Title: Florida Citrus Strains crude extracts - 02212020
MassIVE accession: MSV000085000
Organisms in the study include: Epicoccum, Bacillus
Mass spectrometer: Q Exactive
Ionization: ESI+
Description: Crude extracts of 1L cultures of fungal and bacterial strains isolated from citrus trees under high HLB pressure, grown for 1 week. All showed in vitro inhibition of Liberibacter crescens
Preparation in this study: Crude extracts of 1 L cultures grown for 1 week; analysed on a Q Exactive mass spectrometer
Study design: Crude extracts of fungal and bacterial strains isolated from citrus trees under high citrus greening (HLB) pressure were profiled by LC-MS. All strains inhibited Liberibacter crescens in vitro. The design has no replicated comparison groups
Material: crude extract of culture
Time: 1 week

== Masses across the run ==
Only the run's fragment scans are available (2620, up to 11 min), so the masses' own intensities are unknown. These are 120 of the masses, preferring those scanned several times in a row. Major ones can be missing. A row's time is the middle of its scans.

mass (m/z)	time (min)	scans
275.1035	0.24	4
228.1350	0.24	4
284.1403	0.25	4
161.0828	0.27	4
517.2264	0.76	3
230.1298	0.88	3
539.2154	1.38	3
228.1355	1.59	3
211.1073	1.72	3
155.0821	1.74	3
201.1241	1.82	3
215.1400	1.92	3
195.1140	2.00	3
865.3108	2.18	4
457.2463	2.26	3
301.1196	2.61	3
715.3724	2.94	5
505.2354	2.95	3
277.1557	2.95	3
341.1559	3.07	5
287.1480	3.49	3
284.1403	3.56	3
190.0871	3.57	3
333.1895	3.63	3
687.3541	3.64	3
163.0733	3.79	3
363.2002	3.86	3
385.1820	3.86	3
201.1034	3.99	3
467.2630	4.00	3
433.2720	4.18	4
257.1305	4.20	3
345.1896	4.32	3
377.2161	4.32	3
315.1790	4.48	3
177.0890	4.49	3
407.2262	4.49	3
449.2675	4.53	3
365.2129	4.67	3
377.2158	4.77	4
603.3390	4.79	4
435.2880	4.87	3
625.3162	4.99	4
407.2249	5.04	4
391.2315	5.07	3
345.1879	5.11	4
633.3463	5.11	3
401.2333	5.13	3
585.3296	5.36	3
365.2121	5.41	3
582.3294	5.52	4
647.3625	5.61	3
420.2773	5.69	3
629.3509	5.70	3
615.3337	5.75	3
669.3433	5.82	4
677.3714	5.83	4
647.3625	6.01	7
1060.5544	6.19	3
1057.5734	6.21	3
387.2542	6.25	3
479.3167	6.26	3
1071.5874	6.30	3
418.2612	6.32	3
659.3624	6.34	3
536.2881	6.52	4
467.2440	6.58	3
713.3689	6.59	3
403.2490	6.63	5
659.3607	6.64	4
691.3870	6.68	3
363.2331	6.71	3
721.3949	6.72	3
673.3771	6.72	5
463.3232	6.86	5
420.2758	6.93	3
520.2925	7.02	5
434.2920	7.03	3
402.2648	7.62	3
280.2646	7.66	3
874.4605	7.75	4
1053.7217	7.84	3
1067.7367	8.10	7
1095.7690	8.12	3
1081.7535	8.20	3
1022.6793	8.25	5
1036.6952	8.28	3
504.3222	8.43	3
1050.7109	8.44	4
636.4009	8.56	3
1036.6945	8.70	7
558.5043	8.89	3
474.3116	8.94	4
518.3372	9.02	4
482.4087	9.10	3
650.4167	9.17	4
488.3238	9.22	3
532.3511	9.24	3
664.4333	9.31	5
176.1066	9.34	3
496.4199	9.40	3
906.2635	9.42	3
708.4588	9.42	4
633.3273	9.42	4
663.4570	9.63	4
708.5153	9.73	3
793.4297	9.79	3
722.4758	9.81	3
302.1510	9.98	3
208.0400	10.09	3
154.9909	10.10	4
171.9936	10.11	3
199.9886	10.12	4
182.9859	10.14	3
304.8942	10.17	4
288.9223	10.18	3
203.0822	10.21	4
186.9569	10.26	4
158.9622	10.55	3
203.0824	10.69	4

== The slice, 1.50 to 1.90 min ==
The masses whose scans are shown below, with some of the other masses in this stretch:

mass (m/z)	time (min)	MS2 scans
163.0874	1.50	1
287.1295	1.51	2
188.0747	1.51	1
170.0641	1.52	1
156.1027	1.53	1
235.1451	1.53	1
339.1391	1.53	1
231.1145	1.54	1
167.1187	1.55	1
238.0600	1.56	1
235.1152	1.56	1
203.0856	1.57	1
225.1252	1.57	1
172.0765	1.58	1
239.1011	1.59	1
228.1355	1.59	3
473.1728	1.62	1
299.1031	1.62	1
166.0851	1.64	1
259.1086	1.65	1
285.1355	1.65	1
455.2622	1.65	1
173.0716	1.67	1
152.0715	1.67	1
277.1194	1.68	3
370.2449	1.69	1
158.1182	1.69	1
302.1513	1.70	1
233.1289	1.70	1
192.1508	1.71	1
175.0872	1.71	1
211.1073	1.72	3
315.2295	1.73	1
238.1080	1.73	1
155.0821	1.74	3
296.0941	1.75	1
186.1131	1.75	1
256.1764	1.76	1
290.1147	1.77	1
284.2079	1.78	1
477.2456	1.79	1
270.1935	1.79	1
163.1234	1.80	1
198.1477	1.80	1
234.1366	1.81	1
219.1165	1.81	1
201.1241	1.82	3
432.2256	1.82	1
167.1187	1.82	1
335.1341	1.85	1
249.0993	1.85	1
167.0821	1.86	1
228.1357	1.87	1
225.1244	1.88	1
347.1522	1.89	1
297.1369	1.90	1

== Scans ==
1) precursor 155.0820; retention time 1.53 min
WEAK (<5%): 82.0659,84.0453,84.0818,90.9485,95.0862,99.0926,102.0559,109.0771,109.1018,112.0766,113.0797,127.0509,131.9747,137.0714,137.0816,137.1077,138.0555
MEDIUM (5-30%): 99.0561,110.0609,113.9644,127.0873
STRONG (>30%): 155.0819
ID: The ion is C7H11N2O2+.
Annotated peaks:
- 82.0659: C5H8N+ (loss of C2H3NO2)
- 84.0453: C4H6NO+ (loss of C3H5NO)
- 99.0561: C4H7N2O+ (loss of C3H4O)
- 99.0926: C5H11N2+ (loss of C2O2)
- 102.0559: C4H8NO2+ (loss of C3H3N)
- 109.0771: C6H9N2+ (loss of CH2O2)
- 110.0609: C6H8NO+ (loss of CH3NO)
- 112.0766: C6H10NO+ (loss of HNCO)
- 127.0509: C5H7N2O2+ (loss of C2H4)
- 127.0873: C6H11N2O+ (loss of CO)
- 137.0714: C7H9N2O+ (loss of H2O)
- 138.0555: C7H8NO2+ (loss of NH3)
- 155.0819: precursor

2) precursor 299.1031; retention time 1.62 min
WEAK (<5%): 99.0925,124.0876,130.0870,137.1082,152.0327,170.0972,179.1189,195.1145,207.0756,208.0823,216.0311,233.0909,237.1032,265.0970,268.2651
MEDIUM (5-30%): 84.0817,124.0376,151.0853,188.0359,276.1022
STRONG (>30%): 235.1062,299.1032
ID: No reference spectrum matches. No confident formula. Small ions: 170.0972 C12H12N+, 124.0876 C6H10N3+, 84.0817 C5H10N+.

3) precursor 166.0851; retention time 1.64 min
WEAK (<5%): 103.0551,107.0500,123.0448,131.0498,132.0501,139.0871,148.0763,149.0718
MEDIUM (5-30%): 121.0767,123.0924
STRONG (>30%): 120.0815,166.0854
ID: The ion is C9H12NO2+.
Annotated peaks:
- 103.0551: C8H7+ (loss of CH5NO2)
- 120.0815: C8H10N+ (loss of CH2O2)
- 166.0854: precursor

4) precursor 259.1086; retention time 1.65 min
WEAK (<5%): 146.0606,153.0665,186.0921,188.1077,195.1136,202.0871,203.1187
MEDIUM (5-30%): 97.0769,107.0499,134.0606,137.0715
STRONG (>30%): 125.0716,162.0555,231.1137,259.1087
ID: The ion is C14H15N2O3+. Likely class: Carboxylic acids and derivatives.
Annotated peaks:
- 97.0769: C5H9N2+ (loss of C9H6O3)
- 107.0499: C7H7O+ (loss of C7H8N2O2)
- 125.0716: C6H9N2O+ (loss of C8H6O2)
- 134.0606: C8H8NO+ (loss of C6H7NO2)
- 137.0715: C7H9N2O+ (loss of C7H6O2)
- 146.0606: C9H8NO+ (loss of C5H7NO2)
- 153.0665: C7H9N2O2+ (loss of C7H6O)
- 162.0555: C9H8NO2+ (loss of C5H7NO)
- 186.0921: C12H12NO+ (loss of C2H3NO2)
- 202.0871: C12H12NO2+ (loss of C2H3NO)
- 231.1137: C13H15N2O2+ (loss of CO)
- 259.1087: precursor

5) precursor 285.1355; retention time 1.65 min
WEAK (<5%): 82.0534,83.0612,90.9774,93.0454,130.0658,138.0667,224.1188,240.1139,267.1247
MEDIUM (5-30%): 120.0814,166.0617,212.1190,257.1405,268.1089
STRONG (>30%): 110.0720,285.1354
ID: [M+H]+ of C15H16N4O2; probably CYCLO(-HIS-PHE), O=C1NC(Cc2cnc[nH]2)C(=O)NC1Cc1ccccc1 or a near isomer. Likely class: Carboxylic acids and derivatives.
Annotated peaks:
- 83.0612: C4H7N2+
- 110.0720: C5H8N3+ (loss of C10H9NO2)
- 120.0814: C8H10N+ (loss of C7H7N3O2)
- 138.0667: C6H8N3O+ (loss of C9H9NO)
- 166.0617: C7H8N3O2+ (loss of C8H9N)
- 212.1190: C13H14N3+ (loss of C2H3NO2)
- 240.1139: C14H14N3O+ (loss of CH3NO)
- 257.1405: C14H17N4O+ (loss of CO)
- 268.1089: C15H14N3O2+ (loss of NH3)
- 285.1354: precursor

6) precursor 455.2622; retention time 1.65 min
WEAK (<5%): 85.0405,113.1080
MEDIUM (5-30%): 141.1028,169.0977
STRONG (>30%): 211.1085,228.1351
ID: Tentative composition C20H35N6O6+.
Candidates for C10H17N3O3 [2M+H]+, with the chance of each:
- 11% CC(C)CC1NC(=O)C(CC(N)=O)NC1=O
- 89% other
Annotated peaks:
- 141.1028: C7H13N2O+
- 169.0977: C8H13N2O2+
- 211.1085: C10H15N2O3+
- 228.1351: C10H18N3O3+

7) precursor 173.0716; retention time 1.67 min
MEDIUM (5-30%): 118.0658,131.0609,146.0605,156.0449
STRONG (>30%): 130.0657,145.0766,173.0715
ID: The ion is C10H9N2O+.
Annotated peaks:
- 118.0658: C8H8N+ (loss of C2HNO)
- 130.0657: C9H8N+ (loss of HNCO)
- 131.0609: C8H7N2+ (loss of C2H2O)
- 145.0766: C9H9N2+ (loss of CO)
- 146.0605: C9H8NO+ (loss of HCN)
- 156.0449: C10H6NO+ (loss of NH3)
- 173.0715: precursor

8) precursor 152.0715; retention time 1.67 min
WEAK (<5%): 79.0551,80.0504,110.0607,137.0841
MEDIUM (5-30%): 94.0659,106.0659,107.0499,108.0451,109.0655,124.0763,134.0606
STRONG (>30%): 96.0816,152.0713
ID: The ion is C8H10NO2+.
Annotated peaks:
- 94.0659: C6H8N+ (loss of C2H2O2)
- 96.0816: C6H10N+ (loss of C2O2)
- 106.0659: C7H8N+ (loss of CH2O2)
- 107.0499: C7H7O+ (loss of CH3NO)
- 108.0451: C6H6NO+ (loss of C2H4O)
- 109.0655: C7H9O+ (loss of HNCO)
- 124.0763: C7H10NO+ (loss of CO)
- 134.0606: C8H8NO+ (loss of H2O)
- 152.0713: precursor

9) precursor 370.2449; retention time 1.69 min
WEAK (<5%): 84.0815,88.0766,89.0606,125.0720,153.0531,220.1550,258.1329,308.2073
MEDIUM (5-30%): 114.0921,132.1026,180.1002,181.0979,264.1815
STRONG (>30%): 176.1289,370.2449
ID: Ion C16H36NO8+, likely [M+H]+ of C16H35NO8; structure open.
Annotated peaks:
- 88.0766: C4H10NO+
- 89.0606: C4H9O2+
- 114.0921: C6H12NO+
- 132.1026: C6H14NO2+
- 176.1289: C8H18NO3+ (loss of C8H18O5)
- 220.1550: C10H22NO4+ (loss of C6H14O4)
- 264.1815: C12H26NO5+ (loss of C4H10O3)
- 370.2449: precursor

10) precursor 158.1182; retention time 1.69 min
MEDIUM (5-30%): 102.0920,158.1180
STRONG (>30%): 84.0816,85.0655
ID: Tentatively N-(4-oxopentyl)propanamide, CCC(=O)NCCCC(C)=O (C8H15NO2, [M+H]+).
Candidates for C8H15NO2 [M+H]+, with the chance of each:
- 70% N-(4-oxopentyl)propanamide, CCC(=O)NCCCC(C)=O
- 30% other
Annotated peaks:
- 84.0816: C5H10N+ (loss of C3H6O2)
- 85.0655: C5H9O+ (loss of C3H7NO)
- 102.0920: C5H12NO+ (loss of C3H4O)
- 158.1180: precursor

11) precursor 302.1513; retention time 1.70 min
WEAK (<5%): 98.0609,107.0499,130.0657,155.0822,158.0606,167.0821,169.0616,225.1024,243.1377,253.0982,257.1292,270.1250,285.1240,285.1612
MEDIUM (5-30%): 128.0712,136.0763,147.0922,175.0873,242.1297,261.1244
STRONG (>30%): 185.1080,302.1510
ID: The ion is C16H20N3O3+. Likely class: Carboxylic acids and derivatives.
Annotated peaks:
- 128.0712: C6H10NO2+ (loss of C10H10N2O)
- 130.0657: C9H8N+ (loss of C7H12N2O3)
- 136.0763: C8H10NO+ (loss of C8H10N2O2)
- 147.0922: C9H11N2+ (loss of C7H9NO3)
- 158.0606: C10H8NO+ (loss of C6H12N2O2)
- 167.0821: C8H11N2O2+ (loss of C8H9NO)
- 169.0616: C7H9N2O3+ (loss of C9H11N)
- 175.0873: C10H11N2O+ (loss of C6H9NO2)
- 185.1080: C12H13N2+ (loss of C4H7NO3)
- 225.1024: C14H13N2O+ (loss of C2H7NO2)
- 242.1297: C14H16N3O+ (loss of C2H4O2)
- 257.1292: C15H17N2O2+ (loss of CH3NO)
- 261.1244: C14H17N2O3+ (loss of C2H3N)
- 270.1250: C15H16N3O2+ (loss of CH4O)
- 302.1510: precursor

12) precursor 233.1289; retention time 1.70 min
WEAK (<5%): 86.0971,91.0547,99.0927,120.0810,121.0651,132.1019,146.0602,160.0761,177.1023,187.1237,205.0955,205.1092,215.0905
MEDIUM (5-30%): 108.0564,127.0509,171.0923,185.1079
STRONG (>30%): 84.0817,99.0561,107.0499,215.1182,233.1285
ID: Tentative composition C13H17N2O2+.
Annotated peaks:
- 84.0817: C5H10N+ (loss of C8H7NO2)
- 91.0547: C7H7+ (loss of C6H10N2O2)
- 99.0561: C4H7N2O+ (loss of C9H10O)
- 99.0927: C5H11N2+ (loss of C8H6O2)
- 107.0499: C7H7O+ (loss of C6H10N2O)
- 120.0810: C8H10N+ (loss of C5H7NO2)
- 121.0651: C8H9O+ (loss of C5H8N2O)
- 127.0509: C5H7N2O2+ (loss of C8H10)
- 146.0602: C9H8NO+ (loss of C4H9NO)
- 160.0761: C10H10NO+ (loss of C3H7NO)
- 171.0923: C11H11N2+ (loss of C2H6O2)
- 177.1023: C10H13N2O+ (loss of C3H4O)
- 185.1079: C12H13N2+ (loss of CH4O2)
- 187.1237: C12H15N2+ (loss of CH2O2)
- 215.1182: C13H15N2O+ (loss of H2O)
- 233.1285: precursor

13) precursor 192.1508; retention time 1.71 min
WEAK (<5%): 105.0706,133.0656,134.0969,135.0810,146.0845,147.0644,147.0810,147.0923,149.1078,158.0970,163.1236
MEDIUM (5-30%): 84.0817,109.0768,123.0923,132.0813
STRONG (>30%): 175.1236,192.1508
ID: Ion C11H18N3+, likely [M+H]+ of C11H17N3; structure open.
Annotated peaks:
- 84.0817: C5H10N+ (loss of C6H8N2)
- 105.0706: C8H9+ (loss of C3H9N3)
- 109.0768: C6H9N2+ (loss of C5H9N)
- 123.0923: C7H11N2+ (loss of C4H7N)
- 132.0813: C9H10N+ (loss of C2H8N2)
- 134.0969: C9H12N+ (loss of C2H6N2)
- 147.0923: C9H11N2+ (loss of C2H7N)
- 149.1078: C9H13N2+ (loss of C2H5N)
- 163.1236: C10H15N2+ (loss of CH3N)
- 175.1236: C11H15N2+ (loss of NH3)
- 192.1508: precursor

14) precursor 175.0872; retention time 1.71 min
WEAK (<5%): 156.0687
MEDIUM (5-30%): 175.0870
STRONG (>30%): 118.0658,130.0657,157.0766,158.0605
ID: The ion is C10H11N2O+.
Annotated peaks:
- 118.0658: C8H8N+ (loss of C2H3NO)
- 130.0657: C9H8N+ (loss of CH3NO)
- 157.0766: C10H9N2+ (loss of H2O)
- 158.0605: C10H8NO+ (loss of NH3)
- 175.0870: precursor

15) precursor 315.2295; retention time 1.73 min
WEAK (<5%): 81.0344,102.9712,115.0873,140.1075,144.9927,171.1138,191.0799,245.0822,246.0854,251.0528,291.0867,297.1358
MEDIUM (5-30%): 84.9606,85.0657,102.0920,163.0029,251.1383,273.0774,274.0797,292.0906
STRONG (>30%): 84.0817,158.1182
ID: Elutes with scan 10, and the two masses fit one molecule, C8H15NO2, as [M+H]+ there and [2M+H]+ here. So this ion is probably C16H31N2O4+.
Annotated peaks:
- 84.0817: C5H10N+
- 85.0657: C5H9O+
- 102.0920: C5H12NO+
- 140.1075: C8H14NO+ (loss of C8H17NO3)
- 158.1182: C8H16NO2+ (loss of C8H15NO2)

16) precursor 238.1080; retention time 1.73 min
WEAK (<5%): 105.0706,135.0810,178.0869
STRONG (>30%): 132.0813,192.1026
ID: Ion C12H16NO4+, likely [M+H]+ of C12H15NO4; structure open. Likely class: Carboxylic acids and derivatives.
Candidates for C12H15NO4 [M+H]+, with the chance of each:
- 22% 2-(2-carboxyethylamino)-3-phenylpropanoic acid, O=C(O)CCNC(Cc1ccccc1)C(=O)O (in silico)
- 78% other
Annotated peaks:
- 132.0813: C9H10N+ (loss of C3H6O4)
- 192.1026: C11H14NO2+ (loss of CH2O2)

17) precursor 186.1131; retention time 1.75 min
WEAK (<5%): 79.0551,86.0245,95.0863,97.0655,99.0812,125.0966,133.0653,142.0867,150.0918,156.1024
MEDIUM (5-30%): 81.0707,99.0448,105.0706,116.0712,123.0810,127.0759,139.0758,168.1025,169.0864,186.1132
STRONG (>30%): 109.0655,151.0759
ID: Level 3: related to the [M+H]+ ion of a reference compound, NCC1(CC(=O)O)CC2CCCC21, with +O -CH2 (+1.9793 Da). Formula C9H15NO3, [M+H]+. The link is tentative.
Annotated peaks:
- 79.0551: C6H7+ (loss of C3H9NO3)
- 81.0707: C6H9+ (loss of C3H7NO3)
- 105.0706: C8H9+
- 109.0655: C7H9O+ (loss of C2H7NO2)
- 123.0810: C8H11O+ (loss of CH5NO2)
- 125.0966: C8H13O+ (loss of CH3NO2)
- 127.0759: C7H11O2+ (loss of C2H5NO)
- 133.0653: C9H9O+ (loss of 2 H2O + NH3)
- 151.0759: C9H11O2+ (loss of H2O + NH3)
- 168.1025: C9H14NO2+ (loss of H2O)
- 169.0864: C9H13O3+ (loss of NH3)
- 186.1132: precursor

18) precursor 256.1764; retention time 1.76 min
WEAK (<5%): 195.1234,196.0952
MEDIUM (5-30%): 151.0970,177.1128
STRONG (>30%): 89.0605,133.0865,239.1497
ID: pentaethylene glycol, OCCOCCOCCOCCOCCO; C10H22O6, [M+NH4]+. No standard was run. Likely class: Organooxygen compounds.
Candidates for C10H22O6 [M+NH4]+, with the chance of each:
- 91% pentaethylene glycol, OCCOCCOCCOCCOCCO
- 9% other
Annotated peaks:
- 89.0605: C4H9O2+
- 133.0865: C6H13O3+
- 151.0970: C6H15O4+ (loss of C4H11NO2)
- 177.1128: C8H17O4+
- 195.1234: C8H19O5+ (loss of C2H7NO)
- 239.1497: C10H23O6+ (loss of NH3)

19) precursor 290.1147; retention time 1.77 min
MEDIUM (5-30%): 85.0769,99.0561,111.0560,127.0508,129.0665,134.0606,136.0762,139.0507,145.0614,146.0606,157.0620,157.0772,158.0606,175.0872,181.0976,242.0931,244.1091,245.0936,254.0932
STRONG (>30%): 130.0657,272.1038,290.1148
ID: Tentatively O=C1NC(CO)C(=O)N2C1CC1(O)c3ccccc3NC21 or a related isomer (C14H15N3O4, [M+H]+).
Candidates for C14H15N3O4 [M+H]+, with the chance of each:
- 38% O=C1NC(CO)C(=O)N2C1CC1(O)c3ccccc3NC21
- 62% other
Annotated peaks:
- 85.0769: C4H9N2+
- 99.0561: C4H7N2O+ (loss of C10H9NO3)
- 111.0560: C5H7N2O+ (loss of C9H9NO3)
- 127.0508: C5H7N2O2+ (loss of C9H9NO2)
- 129.0665: C5H9N2O2+ (loss of C9H7NO2)
- 130.0657: C9H8N+ (loss of C5H8N2O4)
- 134.0606: C8H8NO+ (loss of C6H8N2O3)
- 136.0762: C8H10NO+ (loss of C6H6N2O3)
- 139.0507: C6H7N2O2+ (loss of C8H9NO2)
- 145.0614: C5H9N2O3+ (loss of C9H7NO)
- 146.0606: C9H8NO+ (loss of C5H8N2O3)
- 157.0620: C6H9N2O3+ (loss of C8H7NO)
- 157.0772: C10H9N2+ (loss of C4H7NO4)
- 158.0606: C10H8NO+ (loss of C4H8N2O3)
- 175.0872: C10H11N2O+ (loss of C4H5NO3)
- 181.0976: C9H13N2O2+ (loss of C5H3NO2)
- 242.0931: C13H12N3O2+ (loss of CH4O2)
- 244.1091: C13H14N3O2+ (loss of CH2O2)
- 245.0936: C13H13N2O3+ (loss of CH3NO)
- 254.0932: C14H12N3O2+ (loss of 2 H2O)
- 272.1038: C14H14N3O3+ (loss of H2O)
- 290.1148: precursor

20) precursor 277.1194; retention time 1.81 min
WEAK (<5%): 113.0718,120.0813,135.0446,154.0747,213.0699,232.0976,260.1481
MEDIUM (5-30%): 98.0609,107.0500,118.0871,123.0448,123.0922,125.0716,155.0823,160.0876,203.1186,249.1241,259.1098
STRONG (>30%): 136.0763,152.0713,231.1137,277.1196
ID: The ion is C14H17N2O4+.
Annotated peaks:
- 98.0609: C5H8NO+ (loss of C9H9NO3)
- 107.0500: C7H7O+ (loss of C7H10N2O3)
- 113.0718: C5H9N2O+ (loss of C9H8O3)
- 118.0871: C5H12NO2+ (loss of C9H5NO2)
- 120.0813: C8H10N+ (loss of C6H7NO4)
- 123.0448: C7H7O2+ (loss of C7H10N2O2)
- 123.0922: C7H11N2+ (loss of C7H6O4)
- 125.0716: C6H9N2O+ (loss of C8H8O3)
- 135.0446: C8H7O2+ (loss of C6H10N2O2)
- 136.0763: C8H10NO+ (loss of C6H7NO3)
- 152.0713: C8H10NO2+ (loss of C6H7NO2)
- 155.0823: C7H11N2O2+ (loss of C7H6O2)
- 203.1186: C12H15N2O+ (loss of C2H2O3)
- 231.1137: C13H15N2O2+ (loss of CH2O2)
- 232.0976: C13H14NO3+ (loss of CH3NO)
- 249.1241: C13H17N2O3+ (loss of CO)
- 259.1098: C14H15N2O3+ (loss of H2O)
- 277.1196: precursor

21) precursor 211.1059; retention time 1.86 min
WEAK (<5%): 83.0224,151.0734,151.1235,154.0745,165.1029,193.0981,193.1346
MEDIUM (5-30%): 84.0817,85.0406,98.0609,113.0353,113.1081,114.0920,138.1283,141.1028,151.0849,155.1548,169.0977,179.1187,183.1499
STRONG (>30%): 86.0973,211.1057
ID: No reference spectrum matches. No confident formula. Precursor loses C2H4O2 to 151.0849. Small ions: 169.0977 C8H13N2O2+, 141.1028 C7H13N2O+, 114.0920 C6H12NO+, 113.1081 C6H13N2+, 98.0609 C5H8NO+, 86.0973 C5H12N+, 85.0406 C3H5N2O+, 84.0817 C5H10N+. Often a marker: 86.0973 (leucine or isoleucine immonium); isomers are possible.

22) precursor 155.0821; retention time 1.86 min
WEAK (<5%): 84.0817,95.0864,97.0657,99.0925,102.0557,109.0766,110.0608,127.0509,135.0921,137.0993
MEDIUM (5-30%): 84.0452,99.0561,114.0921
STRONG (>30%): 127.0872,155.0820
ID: The ion is C7H11N2O2+.
Annotated peaks:
- 84.0452: C4H6NO+ (loss of C3H5NO)
- 99.0561: C4H7N2O+ (loss of C3H4O)
- 110.0608: C6H8NO+ (loss of CH3NO)
- 127.0509: C5H7N2O2+ (loss of C2H4)
- 127.0872: C6H11N2O+ (loss of CO)
- 155.0820: precursor

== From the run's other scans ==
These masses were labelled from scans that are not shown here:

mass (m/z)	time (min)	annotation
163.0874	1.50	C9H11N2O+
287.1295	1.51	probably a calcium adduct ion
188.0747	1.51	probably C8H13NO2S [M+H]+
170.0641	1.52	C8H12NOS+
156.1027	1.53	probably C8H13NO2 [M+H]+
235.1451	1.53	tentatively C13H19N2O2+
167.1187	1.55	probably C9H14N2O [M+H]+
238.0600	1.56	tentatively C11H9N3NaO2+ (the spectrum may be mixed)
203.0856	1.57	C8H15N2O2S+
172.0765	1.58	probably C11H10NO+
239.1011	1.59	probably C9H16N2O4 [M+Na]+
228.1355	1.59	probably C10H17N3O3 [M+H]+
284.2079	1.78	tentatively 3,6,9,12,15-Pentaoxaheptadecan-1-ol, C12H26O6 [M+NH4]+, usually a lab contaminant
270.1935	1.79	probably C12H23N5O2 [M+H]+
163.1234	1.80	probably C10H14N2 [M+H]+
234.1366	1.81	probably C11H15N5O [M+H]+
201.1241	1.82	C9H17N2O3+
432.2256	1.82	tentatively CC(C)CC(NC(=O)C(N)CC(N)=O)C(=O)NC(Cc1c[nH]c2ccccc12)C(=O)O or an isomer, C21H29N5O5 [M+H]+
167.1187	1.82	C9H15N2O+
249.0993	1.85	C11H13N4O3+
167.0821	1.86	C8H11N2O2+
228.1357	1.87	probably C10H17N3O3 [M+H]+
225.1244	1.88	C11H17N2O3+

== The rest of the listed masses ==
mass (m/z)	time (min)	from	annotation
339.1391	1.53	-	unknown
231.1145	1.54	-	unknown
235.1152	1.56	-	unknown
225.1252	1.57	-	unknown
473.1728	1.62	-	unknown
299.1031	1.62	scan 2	unknown
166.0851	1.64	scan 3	C9H12NO2+
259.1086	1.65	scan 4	C14H15N2O3+
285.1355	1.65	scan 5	likely CYCLO(-HIS-PHE) or an isomer, C15H16N4O2 [M+H]+
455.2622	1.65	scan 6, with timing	probably [2M+H]+ of the molecule that gives 228.1355 (C10H17N3O3)
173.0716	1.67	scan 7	C10H9N2O+
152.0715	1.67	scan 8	C8H10NO2+
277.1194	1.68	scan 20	C14H17N2O4+
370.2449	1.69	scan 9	probably C16H35NO8 [M+H]+
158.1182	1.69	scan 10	tentatively N-(4-oxopentyl)propanamide, C8H15NO2 [M+H]+
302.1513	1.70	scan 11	C16H20N3O3+
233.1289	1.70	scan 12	tentatively C13H17N2O2+
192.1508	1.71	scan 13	probably C11H17N3 [M+H]+
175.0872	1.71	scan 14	C10H11N2O+
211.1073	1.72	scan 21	unknown
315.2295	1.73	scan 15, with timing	probably [2M+H]+ of the molecule that gives 158.1182 (tentatively N-(4-oxopentyl)propanamide)
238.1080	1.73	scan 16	probably C12H15NO4 [M+H]+
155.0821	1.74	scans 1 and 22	C7H11N2O2+
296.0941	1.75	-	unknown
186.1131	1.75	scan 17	probably C9H15NO3 [M+H]+
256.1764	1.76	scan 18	pentaethylene glycol, C10H22O6 [M+NH4]+, usually a lab contaminant
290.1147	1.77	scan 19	tentatively O=C1NC(CO)C(=O)N2C1CC1(O)c3ccccc3NC21 or an isomer, C14H15N3O4 [M+H]+
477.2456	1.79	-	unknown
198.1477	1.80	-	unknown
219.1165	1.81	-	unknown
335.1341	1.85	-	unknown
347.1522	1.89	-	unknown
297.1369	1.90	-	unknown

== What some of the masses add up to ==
- At 1.59 min, 2 masses probably come from one molecule, C10H17N3O3: 228.1355 [M+H]+ and 455.2622 [2M+H]+.
- At 1.69 min, 2 masses probably come from one molecule, tentatively N-(4-oxopentyl)propanamide (C8H15NO2): 158.1182 [M+H]+ and 315.2295 [2M+H]+.